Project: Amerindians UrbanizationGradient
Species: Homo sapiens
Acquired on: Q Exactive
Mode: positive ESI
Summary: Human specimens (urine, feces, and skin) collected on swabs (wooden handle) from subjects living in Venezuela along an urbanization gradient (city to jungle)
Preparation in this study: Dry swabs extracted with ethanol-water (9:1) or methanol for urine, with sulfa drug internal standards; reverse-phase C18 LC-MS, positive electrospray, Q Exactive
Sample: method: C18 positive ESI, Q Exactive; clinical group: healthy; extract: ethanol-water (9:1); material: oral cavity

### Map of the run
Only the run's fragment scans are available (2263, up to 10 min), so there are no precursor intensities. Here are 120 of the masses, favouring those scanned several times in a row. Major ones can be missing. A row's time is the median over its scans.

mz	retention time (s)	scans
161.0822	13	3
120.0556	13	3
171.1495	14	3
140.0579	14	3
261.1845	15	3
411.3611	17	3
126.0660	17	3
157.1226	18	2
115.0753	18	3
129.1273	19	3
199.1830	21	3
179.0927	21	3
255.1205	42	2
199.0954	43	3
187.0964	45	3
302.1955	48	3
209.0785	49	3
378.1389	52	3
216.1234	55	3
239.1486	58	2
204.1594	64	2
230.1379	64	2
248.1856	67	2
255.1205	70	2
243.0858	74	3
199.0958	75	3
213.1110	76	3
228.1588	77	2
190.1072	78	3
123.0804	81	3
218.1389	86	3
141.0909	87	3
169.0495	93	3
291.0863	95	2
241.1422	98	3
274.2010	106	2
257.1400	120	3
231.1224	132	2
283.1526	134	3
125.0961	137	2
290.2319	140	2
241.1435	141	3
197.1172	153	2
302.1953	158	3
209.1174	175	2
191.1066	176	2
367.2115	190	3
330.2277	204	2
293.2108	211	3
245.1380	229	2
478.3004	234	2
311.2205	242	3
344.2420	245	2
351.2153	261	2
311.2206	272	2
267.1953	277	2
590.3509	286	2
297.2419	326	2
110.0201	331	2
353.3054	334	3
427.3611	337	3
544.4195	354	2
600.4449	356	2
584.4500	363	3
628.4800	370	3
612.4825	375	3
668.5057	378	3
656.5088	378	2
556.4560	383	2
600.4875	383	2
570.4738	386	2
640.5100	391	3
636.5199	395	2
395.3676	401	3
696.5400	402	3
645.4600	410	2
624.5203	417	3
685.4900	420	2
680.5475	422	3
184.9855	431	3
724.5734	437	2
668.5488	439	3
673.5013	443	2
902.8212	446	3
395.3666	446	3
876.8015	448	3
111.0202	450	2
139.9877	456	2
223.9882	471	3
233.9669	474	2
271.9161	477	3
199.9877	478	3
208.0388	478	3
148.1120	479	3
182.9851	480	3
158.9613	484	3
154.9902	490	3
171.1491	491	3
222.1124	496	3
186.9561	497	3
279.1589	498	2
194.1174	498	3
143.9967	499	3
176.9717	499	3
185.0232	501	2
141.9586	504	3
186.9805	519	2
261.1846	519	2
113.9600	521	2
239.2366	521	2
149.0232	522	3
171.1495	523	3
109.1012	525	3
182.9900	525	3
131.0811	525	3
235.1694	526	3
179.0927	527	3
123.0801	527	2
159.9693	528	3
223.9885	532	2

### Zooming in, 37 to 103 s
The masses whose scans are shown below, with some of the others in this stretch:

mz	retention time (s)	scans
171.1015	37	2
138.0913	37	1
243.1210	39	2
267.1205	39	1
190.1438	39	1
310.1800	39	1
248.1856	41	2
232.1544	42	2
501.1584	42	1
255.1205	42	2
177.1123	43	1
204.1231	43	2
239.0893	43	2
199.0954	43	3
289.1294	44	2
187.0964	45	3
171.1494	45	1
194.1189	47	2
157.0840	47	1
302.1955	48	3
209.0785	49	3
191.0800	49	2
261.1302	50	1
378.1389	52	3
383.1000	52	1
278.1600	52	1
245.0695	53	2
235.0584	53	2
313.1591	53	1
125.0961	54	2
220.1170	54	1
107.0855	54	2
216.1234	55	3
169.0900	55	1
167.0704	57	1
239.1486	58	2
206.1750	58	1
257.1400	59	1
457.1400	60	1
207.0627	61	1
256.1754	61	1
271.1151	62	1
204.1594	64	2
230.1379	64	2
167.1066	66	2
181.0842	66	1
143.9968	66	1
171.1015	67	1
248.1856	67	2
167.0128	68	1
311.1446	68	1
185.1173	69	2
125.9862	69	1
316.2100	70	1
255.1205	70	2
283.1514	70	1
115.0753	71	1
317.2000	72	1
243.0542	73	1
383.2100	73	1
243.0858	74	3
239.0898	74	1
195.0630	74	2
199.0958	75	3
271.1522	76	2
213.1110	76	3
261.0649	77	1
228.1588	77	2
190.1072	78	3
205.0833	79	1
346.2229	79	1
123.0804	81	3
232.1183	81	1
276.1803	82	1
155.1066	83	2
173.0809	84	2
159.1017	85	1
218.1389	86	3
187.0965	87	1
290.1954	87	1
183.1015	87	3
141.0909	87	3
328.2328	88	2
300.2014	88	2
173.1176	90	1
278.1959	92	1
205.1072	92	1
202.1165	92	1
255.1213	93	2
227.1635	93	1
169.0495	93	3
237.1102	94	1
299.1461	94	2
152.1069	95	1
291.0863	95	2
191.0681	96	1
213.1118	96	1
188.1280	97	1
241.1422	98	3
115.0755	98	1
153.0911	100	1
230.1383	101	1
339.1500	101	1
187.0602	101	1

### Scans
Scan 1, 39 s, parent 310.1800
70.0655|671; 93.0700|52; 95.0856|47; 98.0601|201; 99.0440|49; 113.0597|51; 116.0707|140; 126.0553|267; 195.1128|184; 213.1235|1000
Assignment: Fragments with one fitting formula: 126.0553 C6H8NO2+, 116.0707 C5H10NO2+, 93.0700 C7H9+, 70.0655 C4H8N+. Possible markers: 70.0655 (proline immonium). No confident formula. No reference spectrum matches.

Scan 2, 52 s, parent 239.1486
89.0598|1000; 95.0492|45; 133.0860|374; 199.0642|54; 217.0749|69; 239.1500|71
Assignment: [M+H]+ of C10H22O6, probably pentaethylene glycol, OCCOCCOCCOCCOCCO. Estimated probability 0.86.
Candidates for C10H22O6 [M+H]+, with the chance of each: pentaethylene glycol, OCCOCCOCCOCCOCCO (86%); other (14%)
Assigned peaks: m/z 89.0598 C4H9O2+ (*CCOCCO); m/z 95.0492 C6H7O+; m/z 239.1500 C10H23O6+ precursor

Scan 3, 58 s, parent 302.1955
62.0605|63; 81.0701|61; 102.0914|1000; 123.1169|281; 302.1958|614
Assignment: [M+H]+ of C15H27NO5; best candidate, uncertain: CC1(C)CC(OC(=O)CCC(=O)O)CC(C)(C)N1CCO. Estimated probability 0.65.
Candidates for C15H27NO5 [M+H]+, with the chance of each: CC1(C)CC(OC(=O)CCC(=O)O)CC(C)(C)N1CCO (65%); CC1(C)CC(O)CC(C)(C)N1CCOC(=O)CCC(=O)O (5%); CCON1C(C)(C)CC(OC(=O)CCC(=O)O)CC1(C)C (4%); CC(O)N1C(C)(C)CC(OC(=O)CCC(=O)O)CC1(C)C (3%); other (23%)
Assigned peaks: m/z 62.0605 C2H8NO+; m/z 81.0701 C6H9+; m/z 102.0914 C5H12NO+; m/z 123.1169 C9H15+; m/z 302.1958 C15H28NO5+ precursor

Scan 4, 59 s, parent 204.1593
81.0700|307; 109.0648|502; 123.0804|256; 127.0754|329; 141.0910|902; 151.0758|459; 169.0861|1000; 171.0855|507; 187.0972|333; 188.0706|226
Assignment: C10H22NO3+; most likely C10H18O3 as [M+NH4]+. No structure assigned. Estimated probability 0.79.
Assigned peaks: m/z 81.0700 C6H9+; m/z 109.0648 C7H9O+; m/z 127.0754 C7H11O2+; m/z 141.0910 C8H13O2+

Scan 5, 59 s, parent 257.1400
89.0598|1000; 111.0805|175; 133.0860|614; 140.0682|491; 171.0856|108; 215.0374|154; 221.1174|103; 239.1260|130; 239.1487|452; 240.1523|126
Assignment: Fragments with one fitting formula: 89.0598 C4H9O2+. Possible markers: 89.0598 (polyethylene glycol unit). No confident formula. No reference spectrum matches.

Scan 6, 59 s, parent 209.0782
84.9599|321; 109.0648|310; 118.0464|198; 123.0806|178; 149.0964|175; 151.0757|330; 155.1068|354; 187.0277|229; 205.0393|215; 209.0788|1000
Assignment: The ion is C9H14NaO4+. This ion alone may not settle the call.

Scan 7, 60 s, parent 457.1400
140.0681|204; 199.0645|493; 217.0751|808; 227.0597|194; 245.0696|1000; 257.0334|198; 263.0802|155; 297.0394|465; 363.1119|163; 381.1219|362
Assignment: Ranked ion formulas (unconfirmed): C21H26N2NaO6S+ 0.09. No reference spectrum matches.

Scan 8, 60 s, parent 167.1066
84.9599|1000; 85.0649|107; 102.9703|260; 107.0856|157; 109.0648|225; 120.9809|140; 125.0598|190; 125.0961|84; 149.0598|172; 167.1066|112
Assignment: C10H15O2+; most likely C10H14O2 as [M+H]+. No structure assigned. Much of the strong signal is not assigned to this ion.

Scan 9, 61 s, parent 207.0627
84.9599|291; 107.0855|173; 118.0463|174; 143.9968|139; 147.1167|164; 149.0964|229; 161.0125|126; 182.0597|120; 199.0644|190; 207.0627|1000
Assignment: The ion is C9H12NaO4+. This ion alone may not settle the call. Much of the strong signal is not assigned to this ion.

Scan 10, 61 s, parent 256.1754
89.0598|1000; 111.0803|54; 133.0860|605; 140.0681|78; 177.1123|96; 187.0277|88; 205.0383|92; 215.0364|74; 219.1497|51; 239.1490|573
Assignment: Comes out with scan 2, and the two masses fit one molecule, C10H22O6, as [M+H]+ there and [M+NH4]+ here. [M+NH4]+ of C10H22O6, probably pentaethylene glycol, OCCOCCOCCOCCOCCO. Estimated probability 0.88. Class: Organooxygen compounds.
Candidates for C10H22O6 [M+NH4]+, with the chance of each: pentaethylene glycol, OCCOCCOCCOCCOCCO (88%); other (12%)
Assigned peaks: m/z 89.0598 C4H9O2+ (*CCOCCO); m/z 111.0803 C7H11O+; m/z 177.1123 C8H17O4+ (*CCOCCOCCOCCO); m/z 239.1490 C10H23O6+ (NH3 lost)

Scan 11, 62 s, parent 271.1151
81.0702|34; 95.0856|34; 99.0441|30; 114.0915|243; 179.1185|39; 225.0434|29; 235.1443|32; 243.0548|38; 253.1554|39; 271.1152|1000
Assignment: C11H20NaO6+; most likely C11H20O6 as [M+Na]+. No structure assigned.

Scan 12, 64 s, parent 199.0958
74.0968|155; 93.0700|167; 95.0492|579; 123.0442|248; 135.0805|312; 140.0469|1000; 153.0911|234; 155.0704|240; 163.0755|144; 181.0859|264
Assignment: The ion is C10H15O4+. A better scan would help confirm this. Estimated probability 0.95.
Assigned peaks: m/z 93.0700 C7H9+; m/z 95.0492 C6H7O+; m/z 123.0442 C7H7O2+ (C3H8O2 lost); m/z 140.0469 C7H8O3+•; m/z 153.0911 C9H13O2+ (CH2O2 lost); m/z 155.0704 C8H11O3+ (C2H4O lost); m/z 163.0755 C10H11O2+ (2 H2O lost); m/z 181.0859 C10H13O3+ (H2O lost)

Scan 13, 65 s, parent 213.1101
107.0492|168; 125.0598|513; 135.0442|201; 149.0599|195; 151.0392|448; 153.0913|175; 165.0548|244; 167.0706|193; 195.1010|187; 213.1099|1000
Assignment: Ion formula probably C9H18NaO4+. This spectrum alone may not be enough to confirm it.

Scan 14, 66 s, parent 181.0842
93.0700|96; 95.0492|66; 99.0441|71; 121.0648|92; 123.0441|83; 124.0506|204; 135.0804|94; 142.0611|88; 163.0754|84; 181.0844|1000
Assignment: Fragments with one fitting formula: 93.0700 C7H9+. No confident formula. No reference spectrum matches.

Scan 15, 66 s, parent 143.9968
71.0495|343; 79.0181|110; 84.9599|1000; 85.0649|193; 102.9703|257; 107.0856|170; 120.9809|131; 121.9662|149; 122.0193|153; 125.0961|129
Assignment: Reads as calcium adduct ion (CaC3H6NO3+). Estimated probability 0.54.

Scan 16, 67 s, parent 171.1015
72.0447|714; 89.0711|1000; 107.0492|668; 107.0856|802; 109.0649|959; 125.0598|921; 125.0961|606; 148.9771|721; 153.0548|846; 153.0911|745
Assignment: C9H15O3+; most likely C9H14O3 as [M+H]+. No structure assigned. Estimated probability 0.96.
Assigned peaks: m/z 107.0492 C7H7O+; m/z 107.0856 C8H11+ (CH2O2 + H2O lost); m/z 109.0649 C7H9O+ (C2H6O2 lost); m/z 125.0598 C7H9O2+ (C2H6O lost); m/z 153.0911 C9H13O2+ (H2O lost)

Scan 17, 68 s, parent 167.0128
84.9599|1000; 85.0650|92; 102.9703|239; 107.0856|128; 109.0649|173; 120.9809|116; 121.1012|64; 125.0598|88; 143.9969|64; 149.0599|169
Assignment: Reads as calcium adduct ion (CaC5H7N2O2+). Estimated probability 0.54.

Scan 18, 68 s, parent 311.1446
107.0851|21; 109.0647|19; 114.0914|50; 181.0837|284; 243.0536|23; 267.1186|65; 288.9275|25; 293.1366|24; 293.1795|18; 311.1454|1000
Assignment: Ion formula probably C14H24NaO6+. A better scan would help confirm this. Estimated probability 0.73.
Assigned peaks: m/z 107.0851 C8H11+; m/z 109.0647 C7H9O+; m/z 181.0837 C8H14NaO3+; m/z 293.1366 C14H22NaO5+ (H2O lost); m/z 311.1454 C14H24NaO6+ precursor

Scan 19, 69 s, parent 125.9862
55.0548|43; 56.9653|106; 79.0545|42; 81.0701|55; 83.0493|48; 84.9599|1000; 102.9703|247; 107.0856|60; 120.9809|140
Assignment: Reads as calcium adduct ion (CaC3H4NO2+). Estimated probability 0.65.

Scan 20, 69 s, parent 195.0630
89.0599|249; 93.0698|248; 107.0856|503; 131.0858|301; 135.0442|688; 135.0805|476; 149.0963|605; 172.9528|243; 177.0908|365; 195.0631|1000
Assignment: Ion formula probably C8H12NaO4+. A better scan would help confirm this.

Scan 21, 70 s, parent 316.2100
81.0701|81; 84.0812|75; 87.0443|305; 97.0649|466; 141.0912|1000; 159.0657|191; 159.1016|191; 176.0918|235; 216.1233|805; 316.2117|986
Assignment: C16H30NO5+; most likely C16H29NO5 as [M+H]+. No structure assigned. Estimated probability 0.71.
Candidates for C16H29NO5 [M+H]+, with the chance of each: COC(=O)CCC(=O)OCCN1C(C)(C)CC(O)CC1(C)C (20%); C=C(CC(=O)OC)OOCCN1C(C)(C)CC(O)CC1(C)C (11%); other (69%)
Assigned peaks: m/z 81.0701 C6H9+; m/z 84.0812 C5H10N+; m/z 87.0443 C4H7O2+; m/z 97.0649 C6H9O+; m/z 141.0912 C8H13O2+; m/z 159.0657 C7H11O4+; m/z 159.1016 C8H15O3+; m/z 176.0918 C7H14NO4+; m/z 216.1233 C10H18NO4+; m/z 316.2117 C16H30NO5+ precursor

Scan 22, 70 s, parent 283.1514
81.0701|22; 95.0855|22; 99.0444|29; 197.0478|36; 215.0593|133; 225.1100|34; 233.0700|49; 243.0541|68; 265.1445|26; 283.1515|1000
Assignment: C13H24NaO5+; most likely C13H24O5 as [M+Na]+. No structure assigned.

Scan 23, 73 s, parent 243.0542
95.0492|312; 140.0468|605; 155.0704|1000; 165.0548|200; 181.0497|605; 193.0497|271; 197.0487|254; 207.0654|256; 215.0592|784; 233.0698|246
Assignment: Losses from the precursor: CO to 215.0592, CH2O2 to 197.0487. Ranked ion formulas (unconfirmed): C10H12ClN2O3+ 0.16. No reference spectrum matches.

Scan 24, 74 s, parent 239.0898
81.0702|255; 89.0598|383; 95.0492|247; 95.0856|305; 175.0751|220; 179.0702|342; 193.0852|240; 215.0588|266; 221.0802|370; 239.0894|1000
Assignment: Losses from the precursor: H2O to 221.0802, CH2O2 to 193.0852, CH2O2 + H2O to 175.0751. Fragments with one fitting formula: 95.0856 C7H11+, 89.0598 C4H9O2+, 81.0702 C6H9+. Possible markers: 89.0598 (polyethylene glycol unit). No confident formula. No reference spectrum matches. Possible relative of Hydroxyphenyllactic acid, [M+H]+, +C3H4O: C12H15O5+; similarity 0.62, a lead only.

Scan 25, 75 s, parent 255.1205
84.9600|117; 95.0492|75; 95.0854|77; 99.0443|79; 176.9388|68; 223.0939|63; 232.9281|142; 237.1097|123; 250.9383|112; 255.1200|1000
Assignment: Ion formula probably C11H20NaO5+. Estimated probability 0.56.
Assigned peaks: m/z 95.0492 C6H7O+; m/z 95.0854 C7H11+; m/z 99.0443 C5H7O2+; m/z 223.0939 C10H16NaO4+ (CH4O lost); m/z 237.1097 C11H18NaO4+ (H2O lost); m/z 255.1200 C11H20NaO5+ precursor

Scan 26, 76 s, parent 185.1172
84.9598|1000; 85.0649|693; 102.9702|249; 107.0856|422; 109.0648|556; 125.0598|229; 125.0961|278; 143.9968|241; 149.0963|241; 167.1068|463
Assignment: C10H17O3+; most likely C10H16O3 as [M+H]+. No structure assigned. Estimated probability 0.85.
Assigned peaks: m/z 85.0649 C5H9O+; m/z 107.0856 C8H11+ (C2H6O3 lost); m/z 109.0648 C7H9O+ (C3H8O2 lost); m/z 125.0598 C7H9O2+ (C3H8O lost); m/z 167.1068 C10H15O2+ (H2O lost)

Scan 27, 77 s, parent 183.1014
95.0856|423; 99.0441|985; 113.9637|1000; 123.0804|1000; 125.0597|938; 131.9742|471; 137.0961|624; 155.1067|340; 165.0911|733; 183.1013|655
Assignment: C10H15O3+; most likely C10H14O3 as [M+H]+. No structure assigned. Estimated probability 0.84.
Assigned peaks: m/z 95.0856 C7H11+ (C3H4O3 lost); m/z 99.0441 C5H7O2+ (C5H8O lost); m/z 125.0597 C7H9O2+ (C3H6O lost); m/z 137.0961 C9H13O+ (CH2O2 lost); m/z 155.1067 C9H15O2+ (CO lost); m/z 165.0911 C10H13O2+ (H2O lost); m/z 183.1013 C10H15O3+ precursor

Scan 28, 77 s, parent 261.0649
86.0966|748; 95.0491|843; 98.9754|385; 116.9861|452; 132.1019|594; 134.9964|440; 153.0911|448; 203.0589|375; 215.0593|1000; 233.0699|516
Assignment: Losses from the precursor: CO to 233.0699, CH2O2 to 215.0593. Fragments with one fitting formula: 86.0966 C5H12N+. Possible markers: 86.0966 (leucine or isoleucine immonium). Ranked ion formulas (unconfirmed): C8H13N4O4S+ 0.28. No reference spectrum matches.

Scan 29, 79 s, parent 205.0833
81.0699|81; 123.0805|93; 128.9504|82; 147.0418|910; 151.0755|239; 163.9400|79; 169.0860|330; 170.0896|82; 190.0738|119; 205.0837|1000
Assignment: Ion formula probably C10H14NaO3+. Estimated probability 0.78.
Assigned peaks: m/z 81.0699 C6H9+; m/z 147.0418 C7H8NaO2+ (C3H6O lost); m/z 151.0755 C9H11O2+ (CH3NaO lost); m/z 169.0860 C9H13O3+ (CHNa lost); m/z 205.0837 C10H14NaO3+ precursor

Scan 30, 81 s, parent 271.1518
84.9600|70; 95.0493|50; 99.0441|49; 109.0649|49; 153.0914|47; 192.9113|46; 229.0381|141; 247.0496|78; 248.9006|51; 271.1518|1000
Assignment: Ion formula probably C12H24NaO5+.

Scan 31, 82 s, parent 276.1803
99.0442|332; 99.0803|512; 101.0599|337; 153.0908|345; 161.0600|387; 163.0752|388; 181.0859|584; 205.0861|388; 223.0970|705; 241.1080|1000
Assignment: C13H26NO5+; most likely C13H25NO5 as [M+H]+. No structure assigned. A better scan would help confirm this. Estimated probability 0.74.
Assigned peaks: m/z 99.0442 C5H7O2+; m/z 99.0803 C6H11O+; m/z 101.0599 C5H9O2+; m/z 163.0752 C10H11O2+; m/z 181.0859 C10H13O3+

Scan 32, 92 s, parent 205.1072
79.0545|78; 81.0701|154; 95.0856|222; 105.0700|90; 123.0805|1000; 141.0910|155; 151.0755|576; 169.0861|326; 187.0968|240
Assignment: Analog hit: Hydroxysebacic acid | O=C(O)CCCCCCC(O)CC(=O)O | [M+H]+ | delta -14.0157 | -CH2. So [M+H]+ of C9H16O5. The formula is firmer than the structure.
Assigned peaks: m/z 79.0545 C6H7+; m/z 81.0701 C6H9+; m/z 95.0856 C7H11+; m/z 105.0700 C8H9+; m/z 141.0910 C8H13O2+ (CH2O2 + H2O lost); m/z 151.0755 C9H11O2+ (3 H2O lost); m/z 169.0861 C9H13O3+ (2 H2O lost); m/z 187.0968 C9H15O4+ (H2O lost)

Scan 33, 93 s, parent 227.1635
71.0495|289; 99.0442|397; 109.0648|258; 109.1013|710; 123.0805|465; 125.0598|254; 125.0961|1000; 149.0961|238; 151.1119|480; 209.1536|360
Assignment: C13H23O3+; most likely C13H22O3 as [M+H]+. No structure assigned. Estimated probability 0.99.
Assigned peaks: m/z 71.0495 C4H7O+; m/z 99.0442 C5H7O2+; m/z 109.0648 C7H9O+; m/z 109.1013 C8H13+; m/z 125.0598 C7H9O2+; m/z 151.1119 C10H15O+ (C3H8O2 lost); m/z 209.1536 C13H21O2+ (H2O lost)

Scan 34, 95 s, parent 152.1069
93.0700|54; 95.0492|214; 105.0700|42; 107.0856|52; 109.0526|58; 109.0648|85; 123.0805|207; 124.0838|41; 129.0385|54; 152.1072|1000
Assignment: C9H14NO+; most likely C9H13NO as [M+H]+. No structure assigned. Estimated probability 0.95.
Assigned peaks: m/z 93.0700 C7H9+ (C2H5NO lost); m/z 95.0492 C6H7O+ (C3H7N lost); m/z 105.0700 C8H9+ (CH5NO lost); m/z 107.0856 C8H11+ (CH3NO lost); m/z 109.0526 C6H7NO+•; m/z 109.0648 C7H9O+ (C2H5N lost); m/z 152.1072 C9H14NO+ precursor

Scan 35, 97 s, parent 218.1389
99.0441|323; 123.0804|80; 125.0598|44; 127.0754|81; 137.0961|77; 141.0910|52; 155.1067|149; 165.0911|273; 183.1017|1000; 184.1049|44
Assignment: C10H20NO4+; most likely C10H16O4 as [M+NH4]+. No structure assigned. Estimated probability 0.99.
Candidates for C10H16O4 [M+NH4]+, with the chance of each: 6,9-dioxo-decanoic acid, CC(=O)CCC(=O)CCCCC(=O)O (18%); other (82%)
Assigned peaks: m/z 99.0441 C5H7O2+; m/z 125.0598 C7H9O2+; m/z 127.0754 C7H11O2+ (C3H9NO2 lost); m/z 137.0961 C9H13O+; m/z 141.0910 C8H13O2+ (C2H7NO2 lost); m/z 155.1067 C9H15O2+ (CH5NO2 lost); m/z 165.0911 C10H13O2+ (2 H2O + NH3 lost); m/z 183.1017 C10H15O3+ (H2O + NH3 lost)

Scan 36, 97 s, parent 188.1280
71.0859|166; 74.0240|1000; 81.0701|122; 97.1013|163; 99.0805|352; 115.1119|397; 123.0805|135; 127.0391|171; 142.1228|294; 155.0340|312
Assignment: C9H18NO3+; most likely C9H17NO3 as [M+H]+. No structure assigned. Estimated probability 0.99. Class: Carboxylic acids and derivatives.
Candidates for C9H17NO3 [M+H]+, with the chance of each: 2-amino-4-oxononanoic acid, CCCCCC(=O)CC(N)C(=O)O (40%); other (60%)
Assigned peaks: m/z 71.0859 C5H11+; m/z 74.0240 C2H4NO2+; m/z 81.0701 C6H9+; m/z 97.1013 C7H13+ (C2H5NO3 lost); m/z 99.0805 C6H11O+ (C3H7NO2 lost); m/z 115.1119 C7H15O+ (C2H3NO2 lost); m/z 142.1228 C8H16NO+ (CH2O2 lost)

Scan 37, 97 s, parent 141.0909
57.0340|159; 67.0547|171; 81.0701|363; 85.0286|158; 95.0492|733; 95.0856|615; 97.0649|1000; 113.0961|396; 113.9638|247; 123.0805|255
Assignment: The ion is C8H13O2+. Estimated probability 0.99.
Assigned peaks: m/z 57.0340 C3H5O+ (C5H8O lost); m/z 67.0547 C5H7+ (C3H6O2 lost); m/z 81.0701 C6H9+ (C2H4O2 lost); m/z 85.0286 C4H5O2+ (C4H8 lost); m/z 95.0492 C6H7O+ (C2H6O lost); m/z 95.0856 C7H11+ (CH2O2 lost); m/z 97.0649 C6H9O+ (C2H4O lost); m/z 113.0961 C7H13O+ (CO lost)

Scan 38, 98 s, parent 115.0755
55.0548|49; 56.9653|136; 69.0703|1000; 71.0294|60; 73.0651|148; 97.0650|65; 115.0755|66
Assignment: C6H11O2+; most likely C6H10O2 as [M+H]+. No structure assigned. Estimated probability 0.95. Class: Lactones.
Candidates for C6H10O2 [M+H]+, with the chance of each: Caprolactone, O=C1CCCCCO1 (26%); 5-Hexanolide, CC1CCCC(=O)O1 (5%); Gamma-Caprolactone, CCC1CCC(=O)O1 (4%); other (65%)
Assigned peaks: m/z 55.0548 C4H7+ (C2H4O2 lost); m/z 69.0703 C5H9+ (CH2O2 lost); m/z 73.0651 C4H9O+ (C2H2O lost); m/z 97.0650 C6H9O+ (H2O lost); m/z 115.0755 C6H11O2+ precursor

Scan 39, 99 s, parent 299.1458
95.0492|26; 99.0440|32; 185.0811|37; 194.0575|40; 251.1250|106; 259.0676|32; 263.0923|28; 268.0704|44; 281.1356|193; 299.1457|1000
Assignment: C13H24NaO6+; most likely C13H24O6 as [M+Na]+. No structure assigned. Estimated probability 0.96.
Assigned peaks: m/z 95.0492 C6H7O+; m/z 99.0440 C5H7O2+; m/z 185.0811 C9H13O4+; m/z 251.1250 C12H20NaO4+ (CH4O2 lost); m/z 281.1356 C13H22NaO5+ (H2O lost); m/z 299.1457 C13H24NaO6+ precursor

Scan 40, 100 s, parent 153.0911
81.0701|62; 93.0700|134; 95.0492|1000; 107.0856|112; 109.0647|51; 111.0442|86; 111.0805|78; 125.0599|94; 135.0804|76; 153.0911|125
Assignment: The ion is C9H13O2+. Estimated probability 1.00.
Assigned peaks: m/z 81.0701 C6H9+ (C3H4O2 lost); m/z 93.0700 C7H9+ (C2H4O2 lost); m/z 95.0492 C6H7O+ (C3H6O lost); m/z 107.0856 C8H11+ (CH2O2 lost); m/z 109.0647 C7H9O+ (C2H4O lost); m/z 111.0442 C6H7O2+ (C3H6 lost); m/z 111.0805 C7H11O+ (C2H2O lost); m/z 125.0599 C7H9O2+ (C2H4 lost); m/z 153.0911 C9H13O2+ precursor

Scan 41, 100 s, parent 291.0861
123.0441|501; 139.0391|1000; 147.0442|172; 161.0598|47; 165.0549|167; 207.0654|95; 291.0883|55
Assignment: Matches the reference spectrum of epicatechin. Formula C15H14O6, ion [M+H]+, structure Oc1cc(O)c2c(c1)OC(c1ccc(O)c(O)c1)C(O)C2. The spectrum does not separate it from 3`,4,4`,5,7-Pentahydroxyflavan (Oc1cc(O)c2c(c1)OC(c1ccc(O)c(O)c1)CC2O).
Assigned peaks: m/z 123.0441 C7H7O2+; m/z 139.0391 C7H7O3+; m/z 147.0442 C9H7O2+; m/z 161.0598 C10H9O2+; m/z 165.0549 C9H9O3+; m/z 207.0654 C11H11O4+ (C4H4O2 lost); m/z 291.0883 C15H15O6+ precursor

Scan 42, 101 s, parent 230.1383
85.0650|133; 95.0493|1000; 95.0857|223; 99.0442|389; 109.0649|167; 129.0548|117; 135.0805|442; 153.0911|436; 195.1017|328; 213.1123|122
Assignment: The ion is C11H20NO4+. Estimated probability 1.00.
Assigned peaks: m/z 85.0650 C5H9O+; m/z 95.0493 C6H7O+; m/z 95.0857 C7H11+; m/z 99.0442 C5H7O2+; m/z 109.0649 C7H9O+; m/z 129.0548 C6H9O3+; m/z 153.0911 C9H13O2+ (C2H7NO2 lost); m/z 195.1017 C11H15O3+ (H2O + NH3 lost); m/z 213.1123 C11H17O4+ (NH3 lost)

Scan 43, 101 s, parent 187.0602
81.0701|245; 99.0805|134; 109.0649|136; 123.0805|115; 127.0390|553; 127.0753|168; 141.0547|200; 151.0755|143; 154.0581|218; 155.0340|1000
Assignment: C8H11O5+; most likely C8H10O5 as [M+H]+. No structure assigned. Estimated probability 0.78.
Assigned peaks: m/z 81.0701 C6H9+; m/z 99.0805 C6H11O+ (C2O4 lost); m/z 109.0649 C7H9O+ (CH2O4 lost); m/z 127.0390 C6H7O3+ (C2H4O2 lost); m/z 141.0547 C7H9O3+ (CH2O2 lost); m/z 155.0340 C7H7O4+ (CH4O lost)

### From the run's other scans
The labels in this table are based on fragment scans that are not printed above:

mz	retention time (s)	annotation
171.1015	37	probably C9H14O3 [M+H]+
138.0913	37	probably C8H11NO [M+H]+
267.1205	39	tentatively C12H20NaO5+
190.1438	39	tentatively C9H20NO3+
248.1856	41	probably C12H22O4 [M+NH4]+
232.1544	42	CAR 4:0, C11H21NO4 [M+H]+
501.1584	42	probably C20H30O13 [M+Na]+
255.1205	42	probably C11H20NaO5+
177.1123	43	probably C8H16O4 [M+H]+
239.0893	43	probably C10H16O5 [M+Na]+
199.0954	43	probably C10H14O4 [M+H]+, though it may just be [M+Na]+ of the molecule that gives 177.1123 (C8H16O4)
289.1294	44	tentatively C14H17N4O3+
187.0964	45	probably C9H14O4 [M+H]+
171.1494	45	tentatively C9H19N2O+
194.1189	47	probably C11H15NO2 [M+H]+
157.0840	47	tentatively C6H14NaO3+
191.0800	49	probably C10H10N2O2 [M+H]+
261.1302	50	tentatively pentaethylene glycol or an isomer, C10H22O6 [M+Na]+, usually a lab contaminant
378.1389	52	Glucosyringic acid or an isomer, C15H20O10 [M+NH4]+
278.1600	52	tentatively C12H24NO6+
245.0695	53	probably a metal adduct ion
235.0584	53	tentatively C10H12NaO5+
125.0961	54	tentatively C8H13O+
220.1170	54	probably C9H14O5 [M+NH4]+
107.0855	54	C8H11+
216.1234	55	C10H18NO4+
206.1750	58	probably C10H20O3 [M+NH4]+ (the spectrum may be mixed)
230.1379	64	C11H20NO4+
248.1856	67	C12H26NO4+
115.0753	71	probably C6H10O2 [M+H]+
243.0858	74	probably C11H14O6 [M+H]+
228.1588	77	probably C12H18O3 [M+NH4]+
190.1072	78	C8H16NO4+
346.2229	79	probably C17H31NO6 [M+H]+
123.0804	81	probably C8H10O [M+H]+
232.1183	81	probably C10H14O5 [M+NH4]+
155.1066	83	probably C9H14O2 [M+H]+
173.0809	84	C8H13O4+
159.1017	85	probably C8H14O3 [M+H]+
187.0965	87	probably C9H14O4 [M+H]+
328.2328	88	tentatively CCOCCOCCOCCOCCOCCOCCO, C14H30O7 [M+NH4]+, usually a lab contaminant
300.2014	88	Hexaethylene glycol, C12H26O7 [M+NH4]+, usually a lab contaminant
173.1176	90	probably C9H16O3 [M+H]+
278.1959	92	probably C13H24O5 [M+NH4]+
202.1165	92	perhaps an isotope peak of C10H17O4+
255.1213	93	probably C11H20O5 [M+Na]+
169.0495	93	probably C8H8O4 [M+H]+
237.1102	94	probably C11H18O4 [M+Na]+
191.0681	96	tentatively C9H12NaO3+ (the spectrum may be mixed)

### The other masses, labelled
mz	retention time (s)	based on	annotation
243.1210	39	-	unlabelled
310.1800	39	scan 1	unlabelled
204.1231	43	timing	probably [M+NH4]+ of the molecule that gives 187.0964 (C9H14O4)
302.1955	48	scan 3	tentatively CC1(C)CC(OC(=O)CCC(=O)O)CC(C)(C)N1CCO, C15H27NO5 [M+H]+, usually a lab contaminant
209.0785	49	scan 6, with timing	probably [M+Na]+ of the molecule that gives 187.0964 (C9H14O4)
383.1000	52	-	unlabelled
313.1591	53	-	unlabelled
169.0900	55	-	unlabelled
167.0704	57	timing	probably [M+H-2H2O]+ of the molecule that gives 220.1170 (C9H14O5)
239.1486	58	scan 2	likely pentaethylene glycol, C10H22O6 [M+H]+, usually a lab contaminant
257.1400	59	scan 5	unlabelled
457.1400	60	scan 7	unlabelled
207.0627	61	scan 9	probably C9H12NaO4+ (the spectrum may be mixed)
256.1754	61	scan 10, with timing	probably [M+NH4]+ of the molecule that gives 239.1486 (likely pentaethylene glycol), usually a lab contaminant
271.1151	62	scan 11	probably C11H20O6 [M+Na]+
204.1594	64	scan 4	probably C10H18O3 [M+NH4]+
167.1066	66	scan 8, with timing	probably [M+H-H2O]+ of the molecule that gives 185.1173 (C10H16O3)
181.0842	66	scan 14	unlabelled
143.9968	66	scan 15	probably a calcium adduct ion
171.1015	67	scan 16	probably C9H14O3 [M+H]+
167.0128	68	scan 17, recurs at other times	probably a calcium adduct ion (perhaps background, or a peak's tail)
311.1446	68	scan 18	tentatively C14H24NaO6+
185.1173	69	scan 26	probably C10H16O3 [M+H]+
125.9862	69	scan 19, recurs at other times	probably a calcium adduct ion (perhaps background, or a peak's tail)
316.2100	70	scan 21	probably C16H29NO5 [M+H]+
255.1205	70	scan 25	tentatively C11H20NaO5+
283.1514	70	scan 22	probably C13H24O5 [M+Na]+
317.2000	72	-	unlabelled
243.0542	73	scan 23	unlabelled
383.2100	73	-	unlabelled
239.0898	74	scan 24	unlabelled
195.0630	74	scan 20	tentatively C8H12NaO4+
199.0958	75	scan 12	probably C10H15O4+
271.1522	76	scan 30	tentatively C12H24NaO5+
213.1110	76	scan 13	tentatively C9H18NaO4+
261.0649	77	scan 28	unlabelled
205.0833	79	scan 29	tentatively C10H14NaO3+
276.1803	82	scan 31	probably C13H25NO5 [M+H]+
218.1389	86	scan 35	probably C10H16O4 [M+NH4]+
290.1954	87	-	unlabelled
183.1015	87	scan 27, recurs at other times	probably C10H14O3 [M+H]+ (perhaps background, or a peak's tail)
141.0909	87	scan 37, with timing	probably [M+H-H2O]+ of the molecule that gives 159.1017 (C8H14O3)
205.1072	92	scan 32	probably C9H16O5 [M+H]+
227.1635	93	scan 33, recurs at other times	probably C13H22O3 [M+H]+ (perhaps background, or a peak's tail)
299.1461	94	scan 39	probably C13H24O6 [M+Na]+
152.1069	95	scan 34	probably C9H13NO [M+H]+
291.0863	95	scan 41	putatively epicatechin or an isomer, C15H14O6 [M+H]+
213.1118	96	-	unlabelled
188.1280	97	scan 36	probably C9H17NO3 [M+H]+
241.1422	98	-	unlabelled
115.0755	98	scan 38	probably C6H10O2 [M+H]+
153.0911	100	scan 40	C9H13O2+
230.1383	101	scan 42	C11H20NO4+
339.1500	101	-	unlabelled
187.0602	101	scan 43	probably C8H10O5 [M+H]+

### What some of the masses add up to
- At 45 s, 3 masses probably come from one molecule, C9H14O4: 187.0964 [M+H]+, 209.0785 [M+Na]+ and 204.1231 [M+NH4]+.
- At 54 s, 2 masses probably come from one molecule, C9H14O5: 220.1170 [M+NH4]+ and 167.0704 [M+H-2H2O]+.
- At 58 s, 2 masses probably come from one molecule, likely pentaethylene glycol (C10H22O6), usually a lab contaminant: 239.1486 [M+H]+ and 256.1754 [M+NH4]+.
- At 69 s, 2 masses probably come from one molecule, C10H16O3: 185.1173 [M+H]+ and 167.1066 [M+H-H2O]+.
- At 85 s, 2 masses probably come from one molecule, C8H14O3: 159.1017 [M+H]+ and 141.0909 [M+H-H2O]+.